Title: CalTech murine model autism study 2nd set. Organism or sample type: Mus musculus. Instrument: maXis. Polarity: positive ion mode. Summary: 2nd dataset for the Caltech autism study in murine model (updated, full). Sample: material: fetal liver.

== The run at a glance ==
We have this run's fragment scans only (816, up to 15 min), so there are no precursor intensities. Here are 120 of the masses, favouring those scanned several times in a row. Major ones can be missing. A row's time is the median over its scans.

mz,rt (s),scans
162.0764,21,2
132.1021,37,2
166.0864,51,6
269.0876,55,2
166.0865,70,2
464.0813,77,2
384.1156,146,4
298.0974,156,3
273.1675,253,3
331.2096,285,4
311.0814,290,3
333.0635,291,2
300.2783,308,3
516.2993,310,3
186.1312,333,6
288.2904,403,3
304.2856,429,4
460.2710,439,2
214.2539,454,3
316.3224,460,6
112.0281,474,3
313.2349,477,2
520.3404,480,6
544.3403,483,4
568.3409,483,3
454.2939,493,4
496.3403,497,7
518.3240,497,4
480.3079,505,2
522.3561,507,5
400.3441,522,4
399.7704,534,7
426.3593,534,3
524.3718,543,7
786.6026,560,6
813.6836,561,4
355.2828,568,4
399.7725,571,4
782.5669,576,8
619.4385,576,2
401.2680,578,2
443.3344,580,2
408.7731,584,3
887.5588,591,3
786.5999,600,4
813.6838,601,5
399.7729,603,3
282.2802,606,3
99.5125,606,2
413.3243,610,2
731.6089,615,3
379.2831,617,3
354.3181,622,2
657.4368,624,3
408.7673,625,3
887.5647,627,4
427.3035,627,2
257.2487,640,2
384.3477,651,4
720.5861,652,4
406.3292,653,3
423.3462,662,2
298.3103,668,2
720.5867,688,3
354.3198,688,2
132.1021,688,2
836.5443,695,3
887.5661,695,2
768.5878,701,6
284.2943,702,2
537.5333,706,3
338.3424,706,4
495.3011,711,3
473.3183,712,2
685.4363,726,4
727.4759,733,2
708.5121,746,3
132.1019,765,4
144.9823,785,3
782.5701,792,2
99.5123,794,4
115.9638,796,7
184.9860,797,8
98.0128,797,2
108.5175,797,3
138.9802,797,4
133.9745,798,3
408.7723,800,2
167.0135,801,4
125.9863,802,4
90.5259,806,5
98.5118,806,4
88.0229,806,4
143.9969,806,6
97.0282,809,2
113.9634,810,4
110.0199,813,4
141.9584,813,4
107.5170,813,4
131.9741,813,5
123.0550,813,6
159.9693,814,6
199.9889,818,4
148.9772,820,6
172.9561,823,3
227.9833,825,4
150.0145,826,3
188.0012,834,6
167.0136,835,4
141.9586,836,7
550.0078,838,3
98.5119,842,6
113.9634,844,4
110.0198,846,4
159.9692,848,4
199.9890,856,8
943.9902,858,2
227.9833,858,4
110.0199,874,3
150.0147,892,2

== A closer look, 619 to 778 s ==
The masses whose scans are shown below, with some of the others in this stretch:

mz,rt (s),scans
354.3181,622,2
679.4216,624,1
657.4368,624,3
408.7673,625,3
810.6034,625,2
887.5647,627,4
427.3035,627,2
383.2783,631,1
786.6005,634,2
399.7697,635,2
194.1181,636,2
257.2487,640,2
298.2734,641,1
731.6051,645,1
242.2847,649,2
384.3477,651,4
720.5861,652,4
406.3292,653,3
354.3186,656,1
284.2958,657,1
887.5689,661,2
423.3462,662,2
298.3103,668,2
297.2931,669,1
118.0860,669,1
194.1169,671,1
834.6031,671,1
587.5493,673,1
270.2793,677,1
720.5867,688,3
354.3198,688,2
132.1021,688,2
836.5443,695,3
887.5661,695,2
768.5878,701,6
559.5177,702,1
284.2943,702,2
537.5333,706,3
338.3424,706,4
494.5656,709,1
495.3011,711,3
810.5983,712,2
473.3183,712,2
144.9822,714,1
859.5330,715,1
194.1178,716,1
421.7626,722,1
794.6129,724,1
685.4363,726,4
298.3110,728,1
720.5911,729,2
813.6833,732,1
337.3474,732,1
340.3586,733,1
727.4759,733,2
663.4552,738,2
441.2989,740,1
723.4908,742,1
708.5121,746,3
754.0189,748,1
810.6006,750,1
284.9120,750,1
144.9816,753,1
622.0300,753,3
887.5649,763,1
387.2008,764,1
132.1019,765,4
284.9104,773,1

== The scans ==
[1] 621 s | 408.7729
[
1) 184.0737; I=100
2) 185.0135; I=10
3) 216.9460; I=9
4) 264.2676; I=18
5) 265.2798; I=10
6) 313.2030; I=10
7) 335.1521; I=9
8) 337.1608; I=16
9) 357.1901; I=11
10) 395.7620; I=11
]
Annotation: Formula: undetermined. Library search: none.

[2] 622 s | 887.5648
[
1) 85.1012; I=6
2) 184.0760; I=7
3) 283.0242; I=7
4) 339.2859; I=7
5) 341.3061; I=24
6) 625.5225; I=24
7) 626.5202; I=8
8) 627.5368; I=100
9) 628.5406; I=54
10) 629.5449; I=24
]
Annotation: Tentatively the lipid PI 38:4 (C47H83O13P, [M+H]+). Confidence 0.50.
Peak formulas, by exact mass: m/z 85.1012 C6H13+; m/z 341.3061 C21H41O3+; m/z 627.5368 C41H71O4+; m/z 628.5406 C41H72O4+•

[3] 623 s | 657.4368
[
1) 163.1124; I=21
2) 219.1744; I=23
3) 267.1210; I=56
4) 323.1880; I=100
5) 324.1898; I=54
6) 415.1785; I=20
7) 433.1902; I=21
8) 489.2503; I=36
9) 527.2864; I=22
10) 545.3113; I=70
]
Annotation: Best ion formula, uncertain: C39H61O8+. Confidence 0.68.
Peak formulas, by exact mass: m/z 163.1124 C11H15O+; m/z 219.1744 C15H23O+; m/z 323.1880 C18H27O5+; m/z 324.1898 C25H24+•; m/z 415.1785 C23H27O7+; m/z 489.2503 C27H37O8+; m/z 545.3113 C31H45O8+
Candidates for C39H60O8 [M+H]+, with the chance of each: CC(C)(C)c1cc(CCC(=O)OCC(CO)(CO)COC(=O)CCc2cc(C(C)(C)C)c(O)c(C(C)(C)C)c2)cc(C(C)(C)C)c1O (0.38); CC(C)(C)c1cc(CCC(=O)OCC(C)(COC(=O)CCc2cc(C(C)(C)C)c(O)c(C(C)(C)C)c2)C(O)O)cc(C(C)(C)C)c1O (0.07); not listed (0.55)

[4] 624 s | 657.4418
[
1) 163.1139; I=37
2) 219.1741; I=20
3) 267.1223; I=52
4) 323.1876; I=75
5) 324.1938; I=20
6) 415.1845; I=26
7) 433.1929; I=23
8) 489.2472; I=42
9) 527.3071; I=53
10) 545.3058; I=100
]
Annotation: Best ion formula, uncertain: C39H61O8+. A better scan would help confirm this.

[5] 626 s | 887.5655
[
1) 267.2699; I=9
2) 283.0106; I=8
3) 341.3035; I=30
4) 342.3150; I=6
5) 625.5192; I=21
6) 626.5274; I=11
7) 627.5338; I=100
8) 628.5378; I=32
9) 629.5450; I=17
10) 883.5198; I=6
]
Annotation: Tentatively the lipid PI 38:4 (C47H83O13P, [M+H]+). Confidence 0.50.
Peak formulas, by exact mass: m/z 267.2699 C18H35O+; m/z 283.0106 C11H7O9+; m/z 341.3035 C21H41O3+; m/z 626.5274 C41H70O4+•; m/z 627.5338 C41H71O4+

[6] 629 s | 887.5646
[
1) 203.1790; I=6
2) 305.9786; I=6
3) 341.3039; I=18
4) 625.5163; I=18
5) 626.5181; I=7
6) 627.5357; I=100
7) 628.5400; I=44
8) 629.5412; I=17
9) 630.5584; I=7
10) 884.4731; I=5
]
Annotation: Ion C47H84O13P+, likely [M+H]+ of C47H83O13P; structure open. Confidence 0.72.
Peak formulas, by exact mass: m/z 203.1790 C15H23+; m/z 341.3039 C21H41O3+; m/z 627.5357 C41H71O4+

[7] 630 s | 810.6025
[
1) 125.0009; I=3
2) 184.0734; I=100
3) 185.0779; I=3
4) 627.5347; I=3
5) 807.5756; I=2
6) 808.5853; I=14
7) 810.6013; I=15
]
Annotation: phosphatidylcholine; PC 38:4; C46H84NO8P; [M+H]+. Sum composition; the individual chains are not resolved.
Peak formulas, by exact mass: m/z 184.0734 C5H15NO4P+; m/z 810.6013 C46H85NO8P+ (precursor)

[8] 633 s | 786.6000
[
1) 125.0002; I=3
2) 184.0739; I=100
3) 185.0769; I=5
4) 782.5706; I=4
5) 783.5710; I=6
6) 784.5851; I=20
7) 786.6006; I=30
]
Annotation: Fragments are those of a phosphatidylcholine. Mass fits PC 36:2, C44H84NO8P, as [M+H]+.
Peak formulas, by exact mass: m/z 184.0739 C5H15NO4P+; m/z 786.6006 C44H85NO8P+ (precursor)

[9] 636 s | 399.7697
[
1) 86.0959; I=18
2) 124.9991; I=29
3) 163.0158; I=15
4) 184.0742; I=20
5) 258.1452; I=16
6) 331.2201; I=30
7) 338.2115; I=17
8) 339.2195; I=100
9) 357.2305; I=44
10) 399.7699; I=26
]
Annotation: Formula: undetermined. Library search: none.

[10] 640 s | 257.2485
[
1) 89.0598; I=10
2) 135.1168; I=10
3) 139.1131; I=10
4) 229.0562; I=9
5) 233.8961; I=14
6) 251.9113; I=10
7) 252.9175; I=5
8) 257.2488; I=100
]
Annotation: Ion C16H33O2+, likely [M+H]+ of C16H32O2; structure open.

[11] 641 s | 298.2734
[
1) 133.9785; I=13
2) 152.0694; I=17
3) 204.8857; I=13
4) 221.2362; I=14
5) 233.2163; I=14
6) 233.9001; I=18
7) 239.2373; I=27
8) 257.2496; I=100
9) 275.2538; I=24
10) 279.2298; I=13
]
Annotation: Best ion formula, uncertain: C18H36NO2+.

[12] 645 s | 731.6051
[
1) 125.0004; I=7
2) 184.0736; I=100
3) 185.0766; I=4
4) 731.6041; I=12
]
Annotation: Composition C41H84N2O6P+; not identified further. Confidence 1.00. Class: Sphingolipids.
Peak formulas, by exact mass: m/z 125.0004 C2H6O4P+; m/z 184.0736 C5H15NO4P+; m/z 731.6041 C41H84N2O6P+ (precursor)

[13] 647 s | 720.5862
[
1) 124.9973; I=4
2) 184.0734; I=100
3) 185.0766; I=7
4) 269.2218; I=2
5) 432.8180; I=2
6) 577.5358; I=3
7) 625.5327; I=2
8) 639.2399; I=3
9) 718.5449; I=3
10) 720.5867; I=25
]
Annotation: Tentatively the lipid PC O-32:0 (C40H82NO7P, [M+H]+). A better scan would help confirm this. Confidence 0.66.
Peak formulas, by exact mass: m/z 184.0734 C5H15NO4P+; m/z 720.5867 C40H83NO7P+ (precursor)

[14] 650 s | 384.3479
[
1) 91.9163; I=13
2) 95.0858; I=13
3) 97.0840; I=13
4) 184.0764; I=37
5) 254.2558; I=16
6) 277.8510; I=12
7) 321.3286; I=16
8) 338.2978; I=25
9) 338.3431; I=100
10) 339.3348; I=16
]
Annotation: Precursor loses CH2O2 to 338.3431. Ranked ion formulas (unconfirmed): C23H46NO3+ 0.92. The first would be C23H45NO3 as [M+H]+. Under C23H46NO3+: peaks explained: 338.3431 C22H44NO+, 95.0858 C7H11+. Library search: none.

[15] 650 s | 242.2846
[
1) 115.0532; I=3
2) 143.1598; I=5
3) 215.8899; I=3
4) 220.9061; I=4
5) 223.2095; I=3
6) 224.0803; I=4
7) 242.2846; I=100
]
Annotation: Best ion formula, uncertain: C16H36N+.

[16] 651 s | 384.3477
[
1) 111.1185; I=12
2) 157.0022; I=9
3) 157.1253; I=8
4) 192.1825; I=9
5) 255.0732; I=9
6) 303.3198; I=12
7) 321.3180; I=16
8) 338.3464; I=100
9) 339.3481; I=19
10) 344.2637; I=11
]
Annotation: Composition C23H46NO3+; not identified further.

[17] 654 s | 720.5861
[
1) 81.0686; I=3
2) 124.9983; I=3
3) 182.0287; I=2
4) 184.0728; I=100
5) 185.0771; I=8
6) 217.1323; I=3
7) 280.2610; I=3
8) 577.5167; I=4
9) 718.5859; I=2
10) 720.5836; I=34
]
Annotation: Likely the lipid PC O-32:0 (C40H82NO7P, [M+H]+). A better scan would help confirm this. Confidence 0.70.
Peak formulas, by exact mass: m/z 184.0728 C5H15NO4P+; m/z 577.5167 C37H69O4+; m/z 720.5836 C40H83NO7P+ (precursor)

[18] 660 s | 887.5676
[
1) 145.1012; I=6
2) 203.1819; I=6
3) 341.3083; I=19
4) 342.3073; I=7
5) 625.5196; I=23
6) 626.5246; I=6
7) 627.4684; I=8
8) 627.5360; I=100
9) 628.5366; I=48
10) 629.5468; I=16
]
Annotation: Ion C47H84O13P+, likely [M+H]+ of C47H83O13P; structure open. Confidence 0.94.
Peak formulas, by exact mass: m/z 145.1012 C11H13+; m/z 341.3083 C21H41O3+; m/z 627.5360 C41H71O4+

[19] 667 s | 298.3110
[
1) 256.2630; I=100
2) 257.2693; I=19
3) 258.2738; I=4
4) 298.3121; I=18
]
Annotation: Ion C19H40NO+, likely [M+H]+ of C19H39NO; structure open. Confidence 0.99. Class: Fatty Acyls.
Peak formulas, by exact mass: m/z 256.2630 C16H34NO+ loss of C3H6; m/z 298.3121 C19H40NO+ (precursor)

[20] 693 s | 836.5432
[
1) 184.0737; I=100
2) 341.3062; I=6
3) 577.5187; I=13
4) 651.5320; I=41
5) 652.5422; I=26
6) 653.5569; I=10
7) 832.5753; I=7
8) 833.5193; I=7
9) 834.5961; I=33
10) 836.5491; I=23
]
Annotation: Ion C46H79NO10P+, likely [M+H]+ of C46H78NO10P; structure open. Confidence 0.95.
Peak formulas, by exact mass: m/z 184.0737 C5H15NO4P+; m/z 341.3062 C21H41O3+; m/z 577.5187 C37H69O4+; m/z 652.5422 C39H75NO4P+; m/z 836.5491 C46H79NO10P+ (precursor)

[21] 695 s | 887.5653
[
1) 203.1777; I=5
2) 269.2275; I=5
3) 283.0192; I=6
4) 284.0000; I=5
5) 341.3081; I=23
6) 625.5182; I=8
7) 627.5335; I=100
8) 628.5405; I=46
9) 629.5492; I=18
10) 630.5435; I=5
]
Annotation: Ion C47H84O13P+, likely [M+H]+ of C47H83O13P; structure open. Confidence 0.96.
Peak formulas, by exact mass: m/z 269.2275 C20H29+; m/z 341.3081 C21H41O3+; m/z 627.5335 C41H71O4+; m/z 628.5405 C41H72O4+•; m/z 629.5492 C41H73O4+

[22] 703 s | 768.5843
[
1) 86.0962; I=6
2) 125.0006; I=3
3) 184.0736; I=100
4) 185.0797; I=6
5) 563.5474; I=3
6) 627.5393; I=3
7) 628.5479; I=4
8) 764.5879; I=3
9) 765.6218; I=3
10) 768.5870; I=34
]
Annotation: Likely the lipid PC O-36:4 (C44H82NO7P, [M+H]+). Confidence 0.89.
Peak formulas, by exact mass: m/z 86.0962 C5H12N+; m/z 184.0736 C5H15NO4P+; m/z 768.5870 C44H83NO7P+ (precursor)

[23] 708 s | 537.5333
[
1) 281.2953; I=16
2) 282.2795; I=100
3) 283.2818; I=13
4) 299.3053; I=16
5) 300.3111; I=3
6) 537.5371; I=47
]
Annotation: Ion C34H69N2O2+, likely [M+H]+ of C34H68N2O2; structure open. Confidence 1.00.
Peak formulas, by exact mass: m/z 281.2953 C18H37N2+; m/z 282.2795 C18H36NO+; m/z 299.3053 C18H39N2O+; m/z 537.5371 C34H69N2O2+ (precursor)
Candidates for C34H68N2O2 [M+H]+, with the chance of each: N-[2-(hexadecanoylamino)ethyl]hexadecanamide, CCCCCCCCCCCCCCCC(=O)NCCNC(=O)CCCCCCCCCCCCCCC (0.59); not listed (0.41)

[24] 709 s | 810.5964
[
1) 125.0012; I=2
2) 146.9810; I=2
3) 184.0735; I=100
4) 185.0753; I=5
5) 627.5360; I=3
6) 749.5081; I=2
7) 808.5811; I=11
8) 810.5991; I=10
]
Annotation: Ion C46H85NO8P+, likely [M+H]+ of C46H84NO8P; structure open. Confidence 0.94. Class: Glycerophospholipids.
Peak formulas, by exact mass: m/z 184.0735 C5H15NO4P+; m/z 810.5991 C46H85NO8P+ (precursor)

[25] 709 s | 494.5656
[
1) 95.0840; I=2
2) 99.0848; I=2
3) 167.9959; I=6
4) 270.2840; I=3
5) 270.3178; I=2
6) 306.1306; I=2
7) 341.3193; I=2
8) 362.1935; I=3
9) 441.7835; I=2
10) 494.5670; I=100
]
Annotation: Best ion formula, uncertain: C34H72N+.

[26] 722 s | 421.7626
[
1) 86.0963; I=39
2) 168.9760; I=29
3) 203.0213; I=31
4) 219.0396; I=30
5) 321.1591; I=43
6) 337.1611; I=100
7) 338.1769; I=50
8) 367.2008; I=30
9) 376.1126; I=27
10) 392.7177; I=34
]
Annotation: Formula: undetermined. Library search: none.

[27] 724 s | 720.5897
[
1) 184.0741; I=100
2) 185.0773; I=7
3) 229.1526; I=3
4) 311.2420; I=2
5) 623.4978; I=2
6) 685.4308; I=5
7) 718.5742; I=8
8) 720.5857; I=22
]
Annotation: Lipid: PC O-32:0 (C40H82NO7P, [M+H]+). Sum composition; the individual chains are not resolved.
Peak formulas, by exact mass: m/z 184.0741 C5H15NO4P+; m/z 720.5857 C40H83NO7P+ (precursor)

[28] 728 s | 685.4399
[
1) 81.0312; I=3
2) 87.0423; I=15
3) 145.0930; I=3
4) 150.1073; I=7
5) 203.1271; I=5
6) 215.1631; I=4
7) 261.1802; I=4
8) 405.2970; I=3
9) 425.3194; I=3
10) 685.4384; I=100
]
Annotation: Best ion formula, uncertain: C42H63NaO4P+. Another ion of the same compound would help confirm this.

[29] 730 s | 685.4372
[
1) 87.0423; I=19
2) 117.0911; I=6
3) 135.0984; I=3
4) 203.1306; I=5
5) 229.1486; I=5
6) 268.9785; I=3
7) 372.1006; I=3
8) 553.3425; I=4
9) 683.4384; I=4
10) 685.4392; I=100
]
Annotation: Best ion formula, uncertain: C42H63NaO4P+. Another ion of the same compound would help confirm this.

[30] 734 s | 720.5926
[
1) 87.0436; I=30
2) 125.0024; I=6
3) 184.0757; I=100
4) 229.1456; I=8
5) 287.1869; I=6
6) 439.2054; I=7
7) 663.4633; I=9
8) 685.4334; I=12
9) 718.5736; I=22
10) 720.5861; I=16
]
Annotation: Ion C40H83NO7P+, likely [M+H]+ of C40H82NO7P; structure open. Confidence 0.95.
Peak formulas, by exact mass: m/z 87.0436 C4H7O2+; m/z 184.0757 C12H10NO+; m/z 229.1456 C12H21O4+; m/z 720.5861 C40H83NO7P+ (precursor)

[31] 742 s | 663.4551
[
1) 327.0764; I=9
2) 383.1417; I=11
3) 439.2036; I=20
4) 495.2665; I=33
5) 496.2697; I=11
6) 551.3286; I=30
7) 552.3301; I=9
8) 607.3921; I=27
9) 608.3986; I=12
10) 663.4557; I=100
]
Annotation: Neutral formula C42H63O4P ([M+H]+); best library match Tris(2,4-di-tert-butylphenyl)phosphate, SMILES CC(C)(C)c1ccc(OP(=O)(Oc2ccc(C(C)(C)C)cc2C(C)(C)C)Oc2ccc(C(C)(C)C)cc2C(C)(C)C)c(C(C)(C)C)c1.
Peak formulas, by exact mass: m/z 327.0764 C18H16O4P+; m/z 383.1417 C22H24O4P+; m/z 439.2036 C26H32O4P+; m/z 495.2665 C30H40O4P+; m/z 551.3286 C34H48O4P+; m/z 607.3921 C38H56O4P+ loss of C4H8; m/z 608.3986 C38H57O4P+•; m/z 663.4557 C42H64O4P+ (precursor)

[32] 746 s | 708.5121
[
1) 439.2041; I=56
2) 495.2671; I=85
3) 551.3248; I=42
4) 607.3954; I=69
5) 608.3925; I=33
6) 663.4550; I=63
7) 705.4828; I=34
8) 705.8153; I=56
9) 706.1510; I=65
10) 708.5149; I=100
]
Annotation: Precursor loses C2H7N to 663.4550. Formula: undetermined. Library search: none.

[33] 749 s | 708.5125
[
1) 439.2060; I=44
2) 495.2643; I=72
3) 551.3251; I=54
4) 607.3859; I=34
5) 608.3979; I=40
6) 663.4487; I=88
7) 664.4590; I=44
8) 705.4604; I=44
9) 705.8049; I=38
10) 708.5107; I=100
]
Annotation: Ranked ion formulas (unconfirmed): C37H76NO7P2+ 0.12. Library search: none.

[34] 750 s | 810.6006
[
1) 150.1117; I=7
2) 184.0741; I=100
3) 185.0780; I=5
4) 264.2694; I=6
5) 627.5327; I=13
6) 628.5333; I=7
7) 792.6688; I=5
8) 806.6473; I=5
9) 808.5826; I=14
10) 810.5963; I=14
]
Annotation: Ion C46H85NO8P+, likely [M+H]+ of C46H84NO8P; structure open. Confidence 0.91.
Peak formulas, by exact mass: m/z 150.1117 C6H16NO3+; m/z 184.0741 C5H15NO4P+; m/z 264.2694 C18H34N+; m/z 627.5327 C41H71O4+; m/z 628.5333 C40H70NO4+; m/z 810.5963 C46H85NO8P+ (precursor)

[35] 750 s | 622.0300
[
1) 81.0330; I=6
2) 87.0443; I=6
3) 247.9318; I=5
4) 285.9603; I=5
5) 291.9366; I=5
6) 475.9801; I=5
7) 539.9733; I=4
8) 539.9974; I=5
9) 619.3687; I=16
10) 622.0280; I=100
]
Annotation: Formula: undetermined. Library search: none.

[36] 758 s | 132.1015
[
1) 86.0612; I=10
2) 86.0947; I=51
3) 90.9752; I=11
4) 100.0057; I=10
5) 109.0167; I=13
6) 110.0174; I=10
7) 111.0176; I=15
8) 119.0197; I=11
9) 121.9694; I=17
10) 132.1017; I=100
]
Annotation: Ion C6H14NO2+, likely [M+H]+ of C6H13NO2; structure open.

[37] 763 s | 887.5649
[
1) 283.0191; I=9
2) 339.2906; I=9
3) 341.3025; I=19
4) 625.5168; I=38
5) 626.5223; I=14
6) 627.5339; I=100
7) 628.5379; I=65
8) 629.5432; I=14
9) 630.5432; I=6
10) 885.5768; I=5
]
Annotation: Tentatively the lipid PI 38:4 (C47H83O13P, [M+H]+). Confidence 0.51.
Peak formulas, by exact mass: m/z 339.2906 C21H39O3+; m/z 627.5339 C41H71O4+

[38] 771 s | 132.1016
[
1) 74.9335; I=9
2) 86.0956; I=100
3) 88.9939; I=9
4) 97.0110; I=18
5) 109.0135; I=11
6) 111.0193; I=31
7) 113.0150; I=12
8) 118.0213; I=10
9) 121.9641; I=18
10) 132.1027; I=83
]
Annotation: Ion C6H14NO2+, likely [M+H]+ of C6H13NO2; structure open.

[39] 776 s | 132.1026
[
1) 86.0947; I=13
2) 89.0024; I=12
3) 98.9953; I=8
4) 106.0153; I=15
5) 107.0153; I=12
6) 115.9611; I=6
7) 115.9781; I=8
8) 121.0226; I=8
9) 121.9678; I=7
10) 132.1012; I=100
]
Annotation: Best ion formula, uncertain: C6H14NO2+.

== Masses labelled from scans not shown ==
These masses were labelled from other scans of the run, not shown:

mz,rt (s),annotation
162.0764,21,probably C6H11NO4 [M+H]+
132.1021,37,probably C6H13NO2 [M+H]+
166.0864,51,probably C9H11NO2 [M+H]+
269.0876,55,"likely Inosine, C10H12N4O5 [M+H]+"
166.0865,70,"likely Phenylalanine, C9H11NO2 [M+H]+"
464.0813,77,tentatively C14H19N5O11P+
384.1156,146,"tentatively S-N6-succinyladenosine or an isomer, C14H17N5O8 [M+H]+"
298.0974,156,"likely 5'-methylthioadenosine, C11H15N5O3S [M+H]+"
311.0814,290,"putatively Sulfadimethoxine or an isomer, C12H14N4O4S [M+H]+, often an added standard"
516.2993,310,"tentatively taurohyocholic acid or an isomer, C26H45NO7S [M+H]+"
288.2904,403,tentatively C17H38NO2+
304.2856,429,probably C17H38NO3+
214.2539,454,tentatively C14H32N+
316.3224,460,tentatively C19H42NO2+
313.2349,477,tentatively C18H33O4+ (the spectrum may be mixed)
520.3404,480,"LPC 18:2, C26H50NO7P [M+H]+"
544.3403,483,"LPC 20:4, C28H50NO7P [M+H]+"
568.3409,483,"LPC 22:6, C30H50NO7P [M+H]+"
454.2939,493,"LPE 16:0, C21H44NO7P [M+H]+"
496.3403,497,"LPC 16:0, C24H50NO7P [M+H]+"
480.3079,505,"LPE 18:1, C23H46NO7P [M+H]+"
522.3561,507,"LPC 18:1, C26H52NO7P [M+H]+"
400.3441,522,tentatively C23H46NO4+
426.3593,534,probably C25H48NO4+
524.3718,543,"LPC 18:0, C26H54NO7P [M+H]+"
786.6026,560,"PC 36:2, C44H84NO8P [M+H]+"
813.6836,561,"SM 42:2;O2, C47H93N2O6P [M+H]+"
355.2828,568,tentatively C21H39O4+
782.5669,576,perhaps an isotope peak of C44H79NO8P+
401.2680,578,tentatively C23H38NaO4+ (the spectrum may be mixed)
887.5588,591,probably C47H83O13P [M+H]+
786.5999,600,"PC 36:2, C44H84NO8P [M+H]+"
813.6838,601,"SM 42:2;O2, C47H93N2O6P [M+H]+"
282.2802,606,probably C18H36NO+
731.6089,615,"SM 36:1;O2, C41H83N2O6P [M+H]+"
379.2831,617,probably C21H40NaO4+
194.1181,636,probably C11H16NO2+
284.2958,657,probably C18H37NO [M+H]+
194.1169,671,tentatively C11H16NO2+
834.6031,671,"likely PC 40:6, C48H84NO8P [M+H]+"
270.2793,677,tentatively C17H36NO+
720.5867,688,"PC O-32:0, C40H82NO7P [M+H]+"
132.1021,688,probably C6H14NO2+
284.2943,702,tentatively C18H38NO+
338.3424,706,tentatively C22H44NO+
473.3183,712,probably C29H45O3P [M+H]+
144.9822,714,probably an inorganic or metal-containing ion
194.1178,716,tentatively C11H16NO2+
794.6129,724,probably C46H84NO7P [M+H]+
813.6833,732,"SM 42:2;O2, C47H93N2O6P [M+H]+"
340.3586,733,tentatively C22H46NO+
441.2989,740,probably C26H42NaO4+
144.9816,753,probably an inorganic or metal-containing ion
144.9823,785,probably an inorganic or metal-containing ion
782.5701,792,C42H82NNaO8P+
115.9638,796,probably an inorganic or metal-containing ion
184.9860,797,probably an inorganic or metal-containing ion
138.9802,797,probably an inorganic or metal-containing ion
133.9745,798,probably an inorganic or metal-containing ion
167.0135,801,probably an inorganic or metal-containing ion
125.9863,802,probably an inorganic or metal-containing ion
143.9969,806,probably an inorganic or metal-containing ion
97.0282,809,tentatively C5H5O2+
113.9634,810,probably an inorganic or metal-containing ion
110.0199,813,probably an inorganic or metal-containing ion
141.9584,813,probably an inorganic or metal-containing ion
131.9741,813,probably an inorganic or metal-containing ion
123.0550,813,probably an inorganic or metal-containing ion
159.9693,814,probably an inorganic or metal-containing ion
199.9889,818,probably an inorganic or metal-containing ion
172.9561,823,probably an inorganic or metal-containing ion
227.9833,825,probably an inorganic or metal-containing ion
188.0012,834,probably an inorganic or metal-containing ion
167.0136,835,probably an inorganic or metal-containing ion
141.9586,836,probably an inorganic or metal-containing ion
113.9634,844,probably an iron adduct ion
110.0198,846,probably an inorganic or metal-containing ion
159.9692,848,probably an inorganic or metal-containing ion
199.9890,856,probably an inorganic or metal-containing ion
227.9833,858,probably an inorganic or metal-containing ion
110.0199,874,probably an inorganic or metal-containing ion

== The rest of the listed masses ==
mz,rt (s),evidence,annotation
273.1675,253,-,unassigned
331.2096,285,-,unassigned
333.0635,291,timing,"probably [M+Na]+ of the molecule that gives 311.0814 (putatively Sulfadimethoxine or an isomer), often an added standard"
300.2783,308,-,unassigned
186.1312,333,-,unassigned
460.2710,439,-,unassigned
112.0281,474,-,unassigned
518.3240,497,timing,probably [M+Na]+ of the molecule that gives 496.3403 (LPC 16:0)
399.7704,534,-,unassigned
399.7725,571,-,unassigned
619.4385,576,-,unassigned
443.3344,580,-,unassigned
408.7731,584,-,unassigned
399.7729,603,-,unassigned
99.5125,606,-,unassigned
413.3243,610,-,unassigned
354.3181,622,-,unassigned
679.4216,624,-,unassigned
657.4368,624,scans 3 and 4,tentatively C39H61O8+
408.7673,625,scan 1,unassigned
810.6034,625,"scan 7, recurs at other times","PC 38:4, C46H84NO8P [M+H]+ (perhaps background, or a peak's tail)"
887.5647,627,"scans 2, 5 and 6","tentatively PI 38:4, C47H83O13P [M+H]+"
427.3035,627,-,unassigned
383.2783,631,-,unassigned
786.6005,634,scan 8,"PC 36:2, C44H84NO8P [M+H]+"
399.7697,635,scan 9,unassigned
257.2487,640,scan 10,probably C16H32O2 [M+H]+
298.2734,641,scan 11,tentatively C18H36NO2+
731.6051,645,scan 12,C41H84N2O6P+
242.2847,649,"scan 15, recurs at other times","tentatively C16H36N+ (perhaps background, or a peak's tail)"
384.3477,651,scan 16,probably C23H46NO3+
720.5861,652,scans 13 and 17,"likely PC O-32:0, C40H82NO7P [M+H]+"
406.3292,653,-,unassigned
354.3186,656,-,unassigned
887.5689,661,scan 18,probably C47H83O13P [M+H]+
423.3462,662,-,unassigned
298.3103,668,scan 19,probably C19H39NO [M+H]+
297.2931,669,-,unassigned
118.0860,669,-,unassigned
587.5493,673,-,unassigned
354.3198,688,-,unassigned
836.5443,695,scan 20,probably C46H78NO10P [M+H]+
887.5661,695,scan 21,probably C47H83O13P [M+H]+
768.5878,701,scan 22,"likely PC O-36:4, C44H82NO7P [M+H]+"
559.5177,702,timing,probably [M+Na]+ of the molecule that gives 537.5333 (C34H68N2O2)
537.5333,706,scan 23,probably C34H68N2O2 [M+H]+
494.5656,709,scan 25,tentatively C34H72N+
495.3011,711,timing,probably [M+Na]+ of the molecule that gives 473.3183 (C29H45O3P)
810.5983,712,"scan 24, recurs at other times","probably C46H84NO8P [M+H]+ (perhaps background, or a peak's tail)"
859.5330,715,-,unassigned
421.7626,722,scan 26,unassigned
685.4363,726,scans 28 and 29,tentatively C42H63NaO4P+
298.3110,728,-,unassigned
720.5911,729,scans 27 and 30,"PC O-32:0, C40H82NO7P [M+H]+"
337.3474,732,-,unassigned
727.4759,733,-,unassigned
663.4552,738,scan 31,"putatively Tris(2,4-di-tert-butylphenyl)phosphate, C42H63O4P [M+H]+, usually a lab contaminant"
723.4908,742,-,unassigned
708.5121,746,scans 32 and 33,unassigned
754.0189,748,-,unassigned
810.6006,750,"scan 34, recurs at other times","probably C46H84NO8P [M+H]+ (perhaps background, or a peak's tail)"
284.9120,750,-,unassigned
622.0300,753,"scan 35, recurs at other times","unassigned (perhaps background, or a peak's tail)"
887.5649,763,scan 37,"tentatively PI 38:4, C47H83O13P [M+H]+"
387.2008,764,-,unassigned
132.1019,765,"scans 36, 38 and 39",probably C6H13NO2 [M+H]+
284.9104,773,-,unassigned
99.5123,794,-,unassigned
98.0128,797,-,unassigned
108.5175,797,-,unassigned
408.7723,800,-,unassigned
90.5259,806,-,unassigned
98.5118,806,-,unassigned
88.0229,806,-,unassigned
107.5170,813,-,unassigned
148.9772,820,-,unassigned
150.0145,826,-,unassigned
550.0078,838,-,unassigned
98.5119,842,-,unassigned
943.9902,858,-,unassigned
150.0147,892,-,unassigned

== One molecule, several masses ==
- At 290 s, 2 masses probably come from one molecule, putatively Sulfadimethoxine or an isomer (C12H14N4O4S), often an added standard: 311.0814 [M+H]+ and 333.0635 [M+Na]+.
- At 497 s, 2 masses probably come from one molecule, LPC 16:0 (C24H50NO7P): 496.3403 [M+H]+ and 518.3240 [M+Na]+.
- At 706 s, 2 masses probably come from one molecule, C34H68N2O2: 537.5333 [M+H]+ and 559.5177 [M+Na]+.
- At 712 s, 2 masses probably come from one molecule, C29H45O3P: 473.3183 [M+H]+ and 495.3011 [M+Na]+.